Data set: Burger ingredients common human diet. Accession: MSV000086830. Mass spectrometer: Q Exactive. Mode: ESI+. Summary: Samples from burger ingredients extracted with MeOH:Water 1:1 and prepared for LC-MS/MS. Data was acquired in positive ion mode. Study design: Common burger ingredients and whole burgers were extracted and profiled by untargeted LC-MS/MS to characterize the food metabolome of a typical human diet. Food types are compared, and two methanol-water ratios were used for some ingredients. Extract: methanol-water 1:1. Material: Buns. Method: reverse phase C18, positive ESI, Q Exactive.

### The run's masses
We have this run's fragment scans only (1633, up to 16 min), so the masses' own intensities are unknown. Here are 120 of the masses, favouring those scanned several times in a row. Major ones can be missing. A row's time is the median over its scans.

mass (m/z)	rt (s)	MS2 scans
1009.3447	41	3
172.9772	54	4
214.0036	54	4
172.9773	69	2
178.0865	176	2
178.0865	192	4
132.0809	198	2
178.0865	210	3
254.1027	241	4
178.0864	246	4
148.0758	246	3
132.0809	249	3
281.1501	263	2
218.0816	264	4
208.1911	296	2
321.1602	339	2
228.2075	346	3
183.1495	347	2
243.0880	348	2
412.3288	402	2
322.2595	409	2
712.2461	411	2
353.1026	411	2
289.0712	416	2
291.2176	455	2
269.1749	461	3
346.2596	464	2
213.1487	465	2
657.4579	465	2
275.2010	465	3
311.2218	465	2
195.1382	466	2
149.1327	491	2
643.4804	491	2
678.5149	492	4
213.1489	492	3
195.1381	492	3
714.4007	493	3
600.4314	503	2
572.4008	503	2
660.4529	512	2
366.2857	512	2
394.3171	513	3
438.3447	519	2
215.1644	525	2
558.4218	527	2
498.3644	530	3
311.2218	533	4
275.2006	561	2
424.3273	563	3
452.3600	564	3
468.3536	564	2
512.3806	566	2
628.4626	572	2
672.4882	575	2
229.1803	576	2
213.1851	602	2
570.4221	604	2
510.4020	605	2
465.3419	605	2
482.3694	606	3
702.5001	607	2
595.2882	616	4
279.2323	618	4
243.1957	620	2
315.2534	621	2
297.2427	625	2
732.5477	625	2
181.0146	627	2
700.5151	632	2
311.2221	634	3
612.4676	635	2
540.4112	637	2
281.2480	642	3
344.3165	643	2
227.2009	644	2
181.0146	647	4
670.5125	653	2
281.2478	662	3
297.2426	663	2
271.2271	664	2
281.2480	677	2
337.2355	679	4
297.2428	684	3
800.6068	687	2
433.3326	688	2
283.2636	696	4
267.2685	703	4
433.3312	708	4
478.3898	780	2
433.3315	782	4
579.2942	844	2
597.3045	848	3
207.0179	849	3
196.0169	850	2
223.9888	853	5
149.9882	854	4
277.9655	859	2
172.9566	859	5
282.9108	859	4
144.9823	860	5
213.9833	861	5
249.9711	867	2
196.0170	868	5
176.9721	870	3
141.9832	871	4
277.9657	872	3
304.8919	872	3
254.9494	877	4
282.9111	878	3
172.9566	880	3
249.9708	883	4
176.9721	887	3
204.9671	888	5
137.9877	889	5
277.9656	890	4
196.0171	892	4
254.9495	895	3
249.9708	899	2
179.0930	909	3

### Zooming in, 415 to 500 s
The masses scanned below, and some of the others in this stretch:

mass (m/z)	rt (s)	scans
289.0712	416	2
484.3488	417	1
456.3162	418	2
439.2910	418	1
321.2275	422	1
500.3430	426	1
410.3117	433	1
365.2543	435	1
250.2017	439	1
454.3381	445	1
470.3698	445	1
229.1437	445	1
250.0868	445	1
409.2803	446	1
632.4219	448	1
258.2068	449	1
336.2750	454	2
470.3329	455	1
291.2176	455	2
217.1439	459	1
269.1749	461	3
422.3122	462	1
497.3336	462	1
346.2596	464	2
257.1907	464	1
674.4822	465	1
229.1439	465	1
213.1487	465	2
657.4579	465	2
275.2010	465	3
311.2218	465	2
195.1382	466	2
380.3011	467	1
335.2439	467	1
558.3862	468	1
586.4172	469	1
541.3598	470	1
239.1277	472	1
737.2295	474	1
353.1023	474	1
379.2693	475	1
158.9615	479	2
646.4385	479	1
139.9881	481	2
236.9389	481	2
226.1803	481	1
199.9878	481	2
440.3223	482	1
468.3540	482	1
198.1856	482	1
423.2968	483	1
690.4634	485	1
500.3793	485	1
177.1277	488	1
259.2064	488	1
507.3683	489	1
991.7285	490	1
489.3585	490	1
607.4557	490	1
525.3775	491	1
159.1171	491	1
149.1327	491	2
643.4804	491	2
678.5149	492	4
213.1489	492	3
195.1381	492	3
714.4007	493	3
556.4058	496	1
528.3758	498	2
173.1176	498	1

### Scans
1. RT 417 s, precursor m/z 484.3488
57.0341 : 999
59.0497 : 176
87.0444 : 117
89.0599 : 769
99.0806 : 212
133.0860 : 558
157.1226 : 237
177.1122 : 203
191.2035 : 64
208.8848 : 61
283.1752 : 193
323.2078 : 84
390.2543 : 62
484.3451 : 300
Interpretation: C23H50NO9+; most likely C23H46O9 as [M+NH4]+. No structure assigned.
Peaks:
- 484.3451 = C23H50NO9+ precursor
- 323.2078 = C15H31O7+
- 283.1752 = C12H27O7+
- 177.1122 = C8H17O4+
- 157.1226 = C9H17O2+
- 133.0860 = C6H13O3+
- 99.0806 = C6H11O+
- 89.0599 = C4H9O2+
- 87.0444 = C4H7O2+
- 59.0497 = C3H7O+
- 57.0341 = C3H5O+
Possible structures for C23H46O9 [M+NH4]+ (probability):
- 0.15 C=CCOCC(C)OCC(C)OCC(C)OCC(C)OCCOCCOCCOCCO (in silico)
- 0.85 other

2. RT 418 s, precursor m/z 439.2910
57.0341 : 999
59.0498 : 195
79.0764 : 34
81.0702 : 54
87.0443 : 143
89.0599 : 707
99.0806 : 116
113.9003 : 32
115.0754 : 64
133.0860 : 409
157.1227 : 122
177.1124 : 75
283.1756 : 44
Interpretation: The ion is C21H43O9+. Another ion of the same compound would help confirm this.
Peaks:
- 283.1756 = C12H27O7+
- 177.1124 = C8H17O4+
- 157.1227 = C9H17O2+
- 133.0860 = C6H13O3+
- 115.0754 = C6H11O2+
- 99.0806 = C6H11O+
- 89.0599 = C4H9O2+
- 87.0443 = C4H7O2+
- 81.0702 = C6H9+
- 59.0498 = C3H7O+
- 57.0341 = C3H5O+

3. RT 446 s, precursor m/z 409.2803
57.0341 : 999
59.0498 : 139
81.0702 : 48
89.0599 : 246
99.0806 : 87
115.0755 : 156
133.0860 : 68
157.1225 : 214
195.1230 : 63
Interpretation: C20H41O8+; most likely C20H40O8 as [M+H]+. No structure assigned.
Peaks:
- 195.1230 = C8H19O5+
- 157.1225 = C9H17O2+
- 133.0860 = C6H13O3+
- 115.0755 = C6H11O2+
- 99.0806 = C6H11O+
- 89.0599 = C4H9O2+
- 81.0702 = C6H9+
- 59.0498 = C3H7O+
- 57.0341 = C3H5O+
Possible structures for C20H40O8 [M+H]+ (probability):
- 0.18 C=CCOCC(C)OCC(C)OCC(C)OCCOCCOCCOCCO (in silico)
- 0.82 other

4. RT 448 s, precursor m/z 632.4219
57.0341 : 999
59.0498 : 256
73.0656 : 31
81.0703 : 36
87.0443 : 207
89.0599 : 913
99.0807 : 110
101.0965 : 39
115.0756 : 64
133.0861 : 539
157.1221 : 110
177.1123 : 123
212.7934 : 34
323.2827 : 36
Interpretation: C29H62NO13+; most likely C29H58O13 as [M+NH4]+. No structure assigned.
Peaks:
- 177.1123 = C8H17O4+
- 157.1221 = C9H17O2+
- 133.0861 = C6H13O3+
- 115.0756 = C6H11O2+
- 99.0807 = C6H11O+
- 89.0599 = C4H9O2+
- 87.0443 = C4H7O2+
- 59.0498 = C3H7O+
- 57.0341 = C3H5O+

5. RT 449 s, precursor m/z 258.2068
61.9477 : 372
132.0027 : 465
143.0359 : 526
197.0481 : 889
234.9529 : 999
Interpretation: Tentative composition C14H28NO3+.

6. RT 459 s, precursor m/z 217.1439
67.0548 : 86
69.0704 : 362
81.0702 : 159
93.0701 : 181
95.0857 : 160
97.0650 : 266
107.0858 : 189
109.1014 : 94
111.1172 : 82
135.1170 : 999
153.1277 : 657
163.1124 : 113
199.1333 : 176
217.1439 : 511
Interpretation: Likely Undecanedioic acid, O=C(O)CCCCCCCCCC(=O)O (C11H20O4, [M+H]+).
Peaks:
- 217.1439 = C11H21O4+ precursor
- 199.1333 = C11H19O3+
- 163.1124 = C11H15O+
- 153.1277 = C10H17O+
- 135.1170 = C10H15+
- 111.1172 = C8H15+
- 109.1014 = C8H13+
- 107.0858 = C8H11+
- 97.0650 = C6H9O+
- 95.0857 = C7H11+
- 93.0701 = C7H9+
- 81.0702 = C6H9+
- 69.0704 = C5H9+
- 67.0548 = C5H7+
Possible structures for C11H20O4 [M+H]+ (probability):
- 0.86 Undecanedioic acid, O=C(O)CCCCCCCCCC(=O)O
- 0.14 other

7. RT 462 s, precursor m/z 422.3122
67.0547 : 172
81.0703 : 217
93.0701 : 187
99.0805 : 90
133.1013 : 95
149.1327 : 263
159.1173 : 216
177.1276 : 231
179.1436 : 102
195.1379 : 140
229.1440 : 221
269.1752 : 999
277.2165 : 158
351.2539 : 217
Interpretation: Tentative composition C21H44NO7+.
Peaks:
- 351.2539 = C21H35O4+
- 277.2165 = C18H29O2+
- 229.1440 = C12H21O4+
- 195.1379 = C12H19O2+
- 179.1436 = C12H19O+
- 177.1276 = C12H17O+
- 159.1173 = C12H15+
- 149.1327 = C11H17+
- 133.1013 = C10H13+
- 99.0805 = C6H11O+
- 93.0701 = C7H9+
- 81.0703 = C6H9+
- 67.0547 = C5H7+

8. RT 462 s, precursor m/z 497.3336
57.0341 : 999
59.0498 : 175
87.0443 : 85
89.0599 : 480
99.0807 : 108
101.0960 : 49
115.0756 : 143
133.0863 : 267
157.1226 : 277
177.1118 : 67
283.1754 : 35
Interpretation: Tentative composition C24H49O10+. Another ion of the same compound would help confirm this.
Peaks:
- 177.1118 = C8H17O4+
- 157.1226 = C9H17O2+
- 133.0863 = C6H13O3+
- 115.0756 = C6H11O2+
- 101.0960 = C6H13O+
- 99.0807 = C6H11O+
- 89.0599 = C4H9O2+
- 87.0443 = C4H7O2+
- 59.0498 = C3H7O+
- 57.0341 = C3H5O+

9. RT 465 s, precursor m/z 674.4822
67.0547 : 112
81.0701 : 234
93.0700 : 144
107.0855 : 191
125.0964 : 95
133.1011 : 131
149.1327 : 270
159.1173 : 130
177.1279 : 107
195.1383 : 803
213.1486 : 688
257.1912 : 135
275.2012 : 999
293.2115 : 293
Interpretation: C36H68NO10+; most likely C36H64O10 as [M+NH4]+. No structure assigned.
Peaks:
- 293.2115 = C18H29O3+
- 275.2012 = C18H27O2+
- 257.1912 = C18H25O+
- 213.1486 = C12H21O3+
- 195.1383 = C12H19O2+
- 177.1279 = C12H17O+
- 159.1173 = C12H15+
- 149.1327 = C11H17+
- 133.1011 = C10H13+
- 125.0964 = C8H13O+
- 107.0855 = C8H11+
- 93.0700 = C7H9+
- 81.0701 = C6H9+
- 67.0547 = C5H7+

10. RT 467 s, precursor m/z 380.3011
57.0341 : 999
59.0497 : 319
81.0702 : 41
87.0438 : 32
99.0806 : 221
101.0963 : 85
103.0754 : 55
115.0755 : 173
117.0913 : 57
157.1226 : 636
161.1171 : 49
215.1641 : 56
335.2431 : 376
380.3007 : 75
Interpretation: Tentative composition C19H42NO6+.
Peaks:
- 380.3007 = C19H42NO6+ precursor
- 335.2431 = C17H35O6+
- 161.1171 = C8H17O3+
- 157.1226 = C9H17O2+
- 117.0913 = C6H13O2+
- 115.0755 = C6H11O2+
- 103.0754 = C5H11O2+
- 101.0963 = C6H13O+
- 99.0806 = C6H11O+
- 81.0702 = C6H9+
- 59.0497 = C3H7O+
- 57.0341 = C3H5O+
Possible structures for C19H38O6 [M+NH4]+ (probability):
- 0.17 C=CCOCC(C)OCC(C)OCC(C)OCC(C)OCC(C)OC (in silico)
- 0.83 other

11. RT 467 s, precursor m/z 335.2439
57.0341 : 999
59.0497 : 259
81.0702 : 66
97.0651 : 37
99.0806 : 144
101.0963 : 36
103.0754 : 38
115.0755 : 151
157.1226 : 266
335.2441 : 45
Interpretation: Candidate ion formulas, none certain: C17H35O6+, score 0.74; C18H31N4O2+, score 0.17. If right, neutral C17H34O6, [M+H]+. Assuming C17H35O6+: assigned product ions: 157.1226 C9H17O2+, 115.0755 C6H11O2+, 99.0806 C6H11O+, 81.0702 C6H9+, 59.0497 C3H7O+, 57.0341 C3H5O+.

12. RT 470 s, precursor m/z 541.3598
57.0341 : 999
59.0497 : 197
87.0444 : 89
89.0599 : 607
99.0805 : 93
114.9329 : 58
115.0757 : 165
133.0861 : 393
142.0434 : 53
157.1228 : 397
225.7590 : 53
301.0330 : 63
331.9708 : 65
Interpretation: Tentative composition C26H53O11+. Another ion of the same compound would help confirm this.
Peaks:
- 157.1228 = C9H17O2+
- 133.0861 = C6H13O3+
- 115.0757 = C6H11O2+
- 99.0805 = C6H11O+
- 89.0599 = C4H9O2+
- 87.0444 = C4H7O2+
- 59.0497 = C3H7O+
- 57.0341 = C3H5O+

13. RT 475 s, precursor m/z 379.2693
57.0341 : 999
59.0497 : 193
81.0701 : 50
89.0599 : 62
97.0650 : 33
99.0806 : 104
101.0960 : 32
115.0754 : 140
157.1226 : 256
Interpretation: Tentative composition C19H39O7+.
Peaks:
- 157.1226 = C9H17O2+
- 115.0754 = C6H11O2+
- 99.0806 = C6H11O+
- 89.0599 = C4H9O2+
- 81.0701 = C6H9+
- 59.0497 = C3H7O+
- 57.0341 = C3H5O+

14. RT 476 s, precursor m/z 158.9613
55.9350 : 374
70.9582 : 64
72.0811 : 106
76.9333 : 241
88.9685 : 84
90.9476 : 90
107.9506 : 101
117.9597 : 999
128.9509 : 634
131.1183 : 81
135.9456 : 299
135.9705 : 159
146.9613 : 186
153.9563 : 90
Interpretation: Likely salt cluster ion.

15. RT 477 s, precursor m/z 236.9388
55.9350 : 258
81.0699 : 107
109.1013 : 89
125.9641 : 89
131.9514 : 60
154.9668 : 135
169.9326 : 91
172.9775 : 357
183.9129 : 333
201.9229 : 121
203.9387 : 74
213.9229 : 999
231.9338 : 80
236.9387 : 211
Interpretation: Likely inorganic or metal-containing ion.

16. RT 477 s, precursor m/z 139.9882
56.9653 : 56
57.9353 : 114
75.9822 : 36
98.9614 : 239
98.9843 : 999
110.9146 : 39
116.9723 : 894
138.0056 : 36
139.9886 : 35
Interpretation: Likely inorganic or metal-containing ion.

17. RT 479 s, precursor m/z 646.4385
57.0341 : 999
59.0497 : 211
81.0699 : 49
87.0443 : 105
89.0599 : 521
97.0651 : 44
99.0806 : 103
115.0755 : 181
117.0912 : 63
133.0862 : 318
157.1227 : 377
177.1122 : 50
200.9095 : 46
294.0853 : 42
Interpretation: Tentative composition C30H64NO13+. This spectrum alone may not be enough to confirm it.
Peaks:
- 177.1122 = C8H17O4+
- 157.1227 = C9H17O2+
- 133.0862 = C6H13O3+
- 117.0912 = C6H13O2+
- 115.0755 = C6H11O2+
- 99.0806 = C6H11O+
- 97.0651 = C6H9O+
- 89.0599 = C4H9O2+
- 87.0443 = C4H7O2+
- 81.0699 = C6H9+
- 59.0497 = C3H7O+
- 57.0341 = C3H5O+
Possible structures for C30H60O13 [M+NH4]+ (probability):
- 0.45 CCCCCCCC(=O)OCCOCCOCCOCCOCCOCCOCCOCCOCCOCCOCCO
- 0.05 CCCCC(CC)C(=O)OCCOCCOCCOCCOCCOCCOCCOCCOCCOCCOCCO
- 0.50 other

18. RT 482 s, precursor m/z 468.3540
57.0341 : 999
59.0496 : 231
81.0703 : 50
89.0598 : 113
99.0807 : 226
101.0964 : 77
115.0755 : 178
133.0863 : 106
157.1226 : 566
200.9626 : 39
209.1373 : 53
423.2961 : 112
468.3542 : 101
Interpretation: C23H50NO8+; most likely C23H46O8 as [M+NH4]+. No structure assigned.
Peaks:
- 468.3542 = C23H50NO8+ precursor
- 423.2961 = C21H43O8+
- 157.1226 = C9H17O2+
- 133.0863 = C6H13O3+
- 115.0755 = C6H11O2+
- 101.0964 = C6H13O+
- 99.0807 = C6H11O+
- 89.0598 = C4H9O2+
- 81.0703 = C6H9+
- 59.0496 = C3H7O+
- 57.0341 = C3H5O+

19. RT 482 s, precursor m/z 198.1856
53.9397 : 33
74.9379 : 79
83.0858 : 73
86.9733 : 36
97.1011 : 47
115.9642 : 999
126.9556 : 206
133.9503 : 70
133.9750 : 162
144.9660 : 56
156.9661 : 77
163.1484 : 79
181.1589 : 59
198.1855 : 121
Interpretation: Tentative composition C12H24NO+. Much of the strong signal is not assigned to this ion.

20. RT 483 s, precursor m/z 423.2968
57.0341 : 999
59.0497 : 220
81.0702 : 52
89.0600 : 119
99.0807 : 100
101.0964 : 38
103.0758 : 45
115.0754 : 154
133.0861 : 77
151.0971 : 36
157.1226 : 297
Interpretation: C21H43O8+; most likely C21H42O8 as [M+H]+. No structure assigned.
Peaks:
- 157.1226 = C9H17O2+
- 133.0861 = C6H13O3+
- 115.0754 = C6H11O2+
- 103.0758 = C5H11O2+
- 99.0807 = C6H11O+
- 89.0600 = C4H9O2+
- 81.0702 = C6H9+
- 59.0497 = C3H7O+
- 57.0341 = C3H5O+
Possible structures for C21H42O8 [M+H]+ (probability):
- 0.15 C=CCOCC(C)OCC(C)OCC(C)OCC(C)OCCOCCOCCO (in silico)
- 0.85 other

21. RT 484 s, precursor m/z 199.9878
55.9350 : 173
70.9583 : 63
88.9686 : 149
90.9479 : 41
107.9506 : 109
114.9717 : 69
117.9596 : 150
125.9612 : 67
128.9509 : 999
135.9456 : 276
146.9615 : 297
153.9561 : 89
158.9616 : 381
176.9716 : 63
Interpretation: Likely inorganic or metal-containing ion.

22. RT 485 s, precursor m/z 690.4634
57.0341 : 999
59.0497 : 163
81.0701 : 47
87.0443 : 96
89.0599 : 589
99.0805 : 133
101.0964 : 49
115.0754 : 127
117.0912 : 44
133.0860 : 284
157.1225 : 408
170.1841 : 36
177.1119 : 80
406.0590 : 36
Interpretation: Small ions: 157.1225 C9H17O2+, 133.0860 C6H13O3+, 115.0754 C6H11O2+, 99.0805 C6H11O+, 89.0599 C4H9O2+, 87.0443 C4H7O2+, 59.0497 C3H7O+, 57.0341 C3H5O+. Commonly read as 133.0860 (polyethylene glycol unit), 89.0599 (polyethylene glycol unit), though other structures fit. Candidate ion formulas, none certain: C32H68NO14+, score 0.27.

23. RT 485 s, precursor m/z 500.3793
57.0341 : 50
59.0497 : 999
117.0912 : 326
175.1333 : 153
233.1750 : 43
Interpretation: Likely PPG (8), CC(O)COC(C)COC(C)COC(C)COC(C)COC(C)COC(C)COC(C)CO (C24H50O9, [M+NH4]+).
Peaks:
- 233.1750 = C12H25O4+
- 175.1333 = C9H19O3+
- 117.0912 = C6H13O2+
- 59.0497 = C3H7O+
- 57.0341 = C3H5O+
Possible structures for C24H50O9 [M+NH4]+ (probability):
- 0.72 PPG (8), CC(O)COC(C)COC(C)COC(C)COC(C)COC(C)COC(C)COC(C)CO
- 0.06 CC(O)COC(C)COC(C)COC(C)COCC(C)OCC(C)OCC(C)OCC(C)O
- 0.22 other

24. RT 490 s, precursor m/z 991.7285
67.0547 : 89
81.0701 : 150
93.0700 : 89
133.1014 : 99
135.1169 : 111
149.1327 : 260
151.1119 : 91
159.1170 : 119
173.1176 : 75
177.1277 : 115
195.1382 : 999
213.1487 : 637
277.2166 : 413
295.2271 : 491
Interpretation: Small ions: 173.1176 C9H17O3+, 159.1170 C12H15+, 151.1119 C10H15O+, 149.1327 C11H17+, 135.1169 C10H15+, 133.1014 C10H13+, 93.0700 C7H9+, 81.0701 C6H9+, 67.0547 C5H7+.

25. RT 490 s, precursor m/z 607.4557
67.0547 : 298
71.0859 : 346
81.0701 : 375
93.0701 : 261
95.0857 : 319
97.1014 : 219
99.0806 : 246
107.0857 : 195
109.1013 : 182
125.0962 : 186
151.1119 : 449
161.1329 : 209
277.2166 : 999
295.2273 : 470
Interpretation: Tentative composition C36H63O7+. Another ion of the same compound would help confirm this.
Peaks:
- 295.2273 = C18H31O3+
- 277.2166 = C18H29O2+
- 161.1329 = C12H17+
- 151.1119 = C10H15O+
- 125.0962 = C8H13O+
- 109.1013 = C8H13+
- 107.0857 = C8H11+
- 99.0806 = C6H11O+
- 97.1014 = C7H13+
- 95.0857 = C7H11+
- 93.0701 = C7H9+
- 81.0701 = C6H9+
- 71.0859 = C5H11+
- 67.0547 = C5H7+

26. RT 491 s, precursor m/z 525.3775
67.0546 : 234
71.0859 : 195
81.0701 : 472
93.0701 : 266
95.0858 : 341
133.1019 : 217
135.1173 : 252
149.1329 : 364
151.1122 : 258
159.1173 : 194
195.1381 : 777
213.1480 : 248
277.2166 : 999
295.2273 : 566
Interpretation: Tentative composition C25H53N2O9+. Another ion of the same compound would help confirm this.
Peaks:
- 277.2166 = C18H29O2+
- 213.1480 = C12H21O3+
- 195.1381 = C12H19O2+
- 159.1173 = C12H15+
- 151.1122 = C10H15O+
- 149.1329 = C11H17+
- 135.1173 = C10H15+
- 133.1019 = C10H13+
- 95.0858 = C7H11+
- 93.0701 = C7H9+
- 81.0701 = C6H9+
- 71.0859 = C5H11+
- 67.0546 = C5H7+

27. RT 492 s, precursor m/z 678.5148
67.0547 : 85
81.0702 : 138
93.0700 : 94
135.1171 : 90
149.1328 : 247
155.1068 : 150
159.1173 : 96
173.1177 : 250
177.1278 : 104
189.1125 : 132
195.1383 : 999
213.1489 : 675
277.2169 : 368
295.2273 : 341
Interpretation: C36H72NO10+; most likely C36H68O10 as [M+NH4]+. No structure assigned.
Peaks:
- 295.2273 = C18H31O3+
- 277.2169 = C18H29O2+
- 213.1489 = C12H21O3+
- 195.1383 = C12H19O2+
- 189.1125 = C9H17O4+
- 177.1278 = C12H17O+
- 173.1177 = C9H17O3+
- 159.1173 = C12H15+
- 155.1068 = C9H15O2+
- 149.1328 = C11H17+
- 135.1171 = C10H15+
- 93.0700 = C7H9+
- 81.0702 = C6H9+
- 67.0547 = C5H7+

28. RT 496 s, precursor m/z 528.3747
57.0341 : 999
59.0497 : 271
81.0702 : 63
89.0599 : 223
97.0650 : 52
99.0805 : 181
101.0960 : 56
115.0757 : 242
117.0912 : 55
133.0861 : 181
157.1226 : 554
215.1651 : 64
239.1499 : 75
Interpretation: C25H54NO10+; most likely C25H50O10 as [M+NH4]+. No structure assigned.
Peaks:
- 239.1499 = C10H23O6+
- 215.1651 = C12H23O3+
- 157.1226 = C9H17O2+
- 133.0861 = C6H13O3+
- 117.0912 = C6H13O2+
- 115.0757 = C6H11O2+
- 101.0960 = C6H13O+
- 99.0805 = C6H11O+
- 97.0650 = C6H9O+
- 89.0599 = C4H9O2+
- 81.0702 = C6H9+
- 59.0497 = C3H7O+
- 57.0341 = C3H5O+
Possible structures for C25H50O10 [M+NH4]+ (probability):
- 0.18 C=CCOCC(C)OCC(C)OCC(C)OCC(C)OCCOCCOCCOCCOCCO (in silico)
- 0.82 other

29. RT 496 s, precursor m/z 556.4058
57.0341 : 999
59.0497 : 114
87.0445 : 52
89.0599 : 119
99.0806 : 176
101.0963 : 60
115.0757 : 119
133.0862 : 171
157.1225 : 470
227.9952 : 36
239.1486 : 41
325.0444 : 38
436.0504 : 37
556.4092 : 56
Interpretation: C27H58NO10+; most likely C27H54O10 as [M+NH4]+. No structure assigned.
Peaks:
- 556.4092 = C27H58NO10+ precursor
- 239.1486 = C10H23O6+
- 157.1225 = C9H17O2+
- 133.0862 = C6H13O3+
- 115.0757 = C6H11O2+
- 101.0963 = C6H13O+
- 99.0806 = C6H11O+
- 89.0599 = C4H9O2+
- 87.0445 = C4H7O2+
- 59.0497 = C3H7O+
- 57.0341 = C3H5O+
Possible structures for C27H54O10 [M+NH4]+ (probability):
- 0.16 C=CCOCC(C)OCC(C)OCC(C)OCC(C)OCC(C)OCC(C)OCCOCCOCCO (in silico)
- 0.84 other

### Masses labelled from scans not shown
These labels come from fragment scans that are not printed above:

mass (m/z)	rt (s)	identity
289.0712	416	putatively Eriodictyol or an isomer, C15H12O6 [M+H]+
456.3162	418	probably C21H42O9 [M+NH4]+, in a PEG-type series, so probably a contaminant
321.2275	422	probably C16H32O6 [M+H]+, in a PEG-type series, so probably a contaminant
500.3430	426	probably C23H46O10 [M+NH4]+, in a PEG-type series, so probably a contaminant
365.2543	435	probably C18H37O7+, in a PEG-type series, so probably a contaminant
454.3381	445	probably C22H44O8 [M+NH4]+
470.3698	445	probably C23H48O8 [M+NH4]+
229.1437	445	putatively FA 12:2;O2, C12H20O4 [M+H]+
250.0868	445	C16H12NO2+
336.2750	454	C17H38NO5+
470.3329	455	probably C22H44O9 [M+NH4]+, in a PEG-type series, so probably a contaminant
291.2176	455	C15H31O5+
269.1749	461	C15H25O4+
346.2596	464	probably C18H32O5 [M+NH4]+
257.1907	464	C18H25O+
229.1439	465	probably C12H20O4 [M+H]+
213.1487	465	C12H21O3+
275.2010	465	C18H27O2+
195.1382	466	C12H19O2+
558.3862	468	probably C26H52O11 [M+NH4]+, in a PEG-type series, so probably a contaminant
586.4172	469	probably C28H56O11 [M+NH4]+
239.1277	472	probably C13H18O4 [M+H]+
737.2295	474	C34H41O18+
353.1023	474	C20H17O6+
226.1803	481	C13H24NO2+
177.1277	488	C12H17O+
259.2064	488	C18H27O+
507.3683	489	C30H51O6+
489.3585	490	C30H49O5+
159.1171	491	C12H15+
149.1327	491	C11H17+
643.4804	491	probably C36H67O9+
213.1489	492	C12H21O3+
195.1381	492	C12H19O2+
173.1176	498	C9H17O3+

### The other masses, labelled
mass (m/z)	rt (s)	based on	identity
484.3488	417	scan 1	probably C23H46O9 [M+NH4]+
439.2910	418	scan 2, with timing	probably [M+H]+ of the molecule that gives 456.3162 (C21H42O9), in a PEG-type series, so probably a contaminant
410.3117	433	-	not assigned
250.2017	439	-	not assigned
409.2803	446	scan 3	probably C20H40O8 [M+H]+, in a PEG-type series, so probably a contaminant
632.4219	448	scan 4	probably C29H58O13 [M+NH4]+, in a PEG-type series, so probably a contaminant
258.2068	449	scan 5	tentatively C14H28NO3+
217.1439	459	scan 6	likely Undecanedioic acid, C11H20O4 [M+H]+
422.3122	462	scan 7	tentatively C21H44NO7+
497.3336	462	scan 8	tentatively C24H49O10+, in a PEG-type series, so probably a contaminant
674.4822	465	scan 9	probably C36H64O10 [M+NH4]+
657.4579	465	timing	probably [M+H]+ of the molecule that gives 674.4822 (C36H64O10)
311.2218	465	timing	probably [M+H-H2O]+ of the molecule that gives 346.2596 (C18H32O5)
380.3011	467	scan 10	tentatively C19H42NO6+
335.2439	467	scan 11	not assigned
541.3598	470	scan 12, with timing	probably [M+H]+ of the molecule that gives 558.3862 (C26H52O11), in a PEG-type series, so probably a contaminant
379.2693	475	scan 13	tentatively C19H39O7+
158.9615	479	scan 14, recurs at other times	probably a salt cluster ion (perhaps background, or a peak's tail)
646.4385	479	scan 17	tentatively C30H64NO13+, in a PEG-type series, so probably a contaminant
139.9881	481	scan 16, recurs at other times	probably an inorganic or metal-containing ion (perhaps background, or a peak's tail)
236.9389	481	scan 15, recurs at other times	probably an inorganic or metal-containing ion (perhaps background, or a peak's tail)
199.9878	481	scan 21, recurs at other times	probably an inorganic or metal-containing ion (perhaps background, or a peak's tail)
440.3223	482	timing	probably [M+NH4]+ of the molecule that gives 423.2968 (C21H42O8)
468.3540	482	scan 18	probably C23H46O8 [M+NH4]+
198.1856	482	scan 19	tentatively C12H24NO+ (the spectrum may be mixed)
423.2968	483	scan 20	probably C21H42O8 [M+H]+
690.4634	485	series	likely an ethoxylated polymer, one of a series 44.026 Da apart in neutral mass
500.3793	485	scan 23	likely PPG (8), C24H50O9 [M+NH4]+, usually a lab contaminant
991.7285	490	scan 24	not assigned
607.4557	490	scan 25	tentatively C36H63O7+
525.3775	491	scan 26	tentatively C25H53N2O9+
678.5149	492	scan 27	probably C36H68O10 [M+NH4]+
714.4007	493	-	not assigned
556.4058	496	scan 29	probably C27H54O10 [M+NH4]+
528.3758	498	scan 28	probably C25H50O10 [M+NH4]+, in a PEG-type series, so probably a contaminant

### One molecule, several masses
- At 418 s, 2 masses probably come from one molecule, C21H42O9, in a PEG-type series, so probably a contaminant: 456.3162 [M+NH4]+ and 439.2910 [M+H]+.
- At 464 s, 2 masses probably come from one molecule, C18H32O5: 346.2596 [M+NH4]+ and 311.2218 [M+H-H2O]+.
- At 465 s, 2 masses probably come from one molecule, C36H64O10: 674.4822 [M+NH4]+ and 657.4579 [M+H]+.
- At 468 s, 2 masses probably come from one molecule, C26H52O11, in a PEG-type series, so probably a contaminant: 558.3862 [M+NH4]+ and 541.3598 [M+H]+.
- At 483 s, 2 masses probably come from one molecule, C21H42O8: 423.2968 [M+H]+ and 440.3223 [M+NH4]+.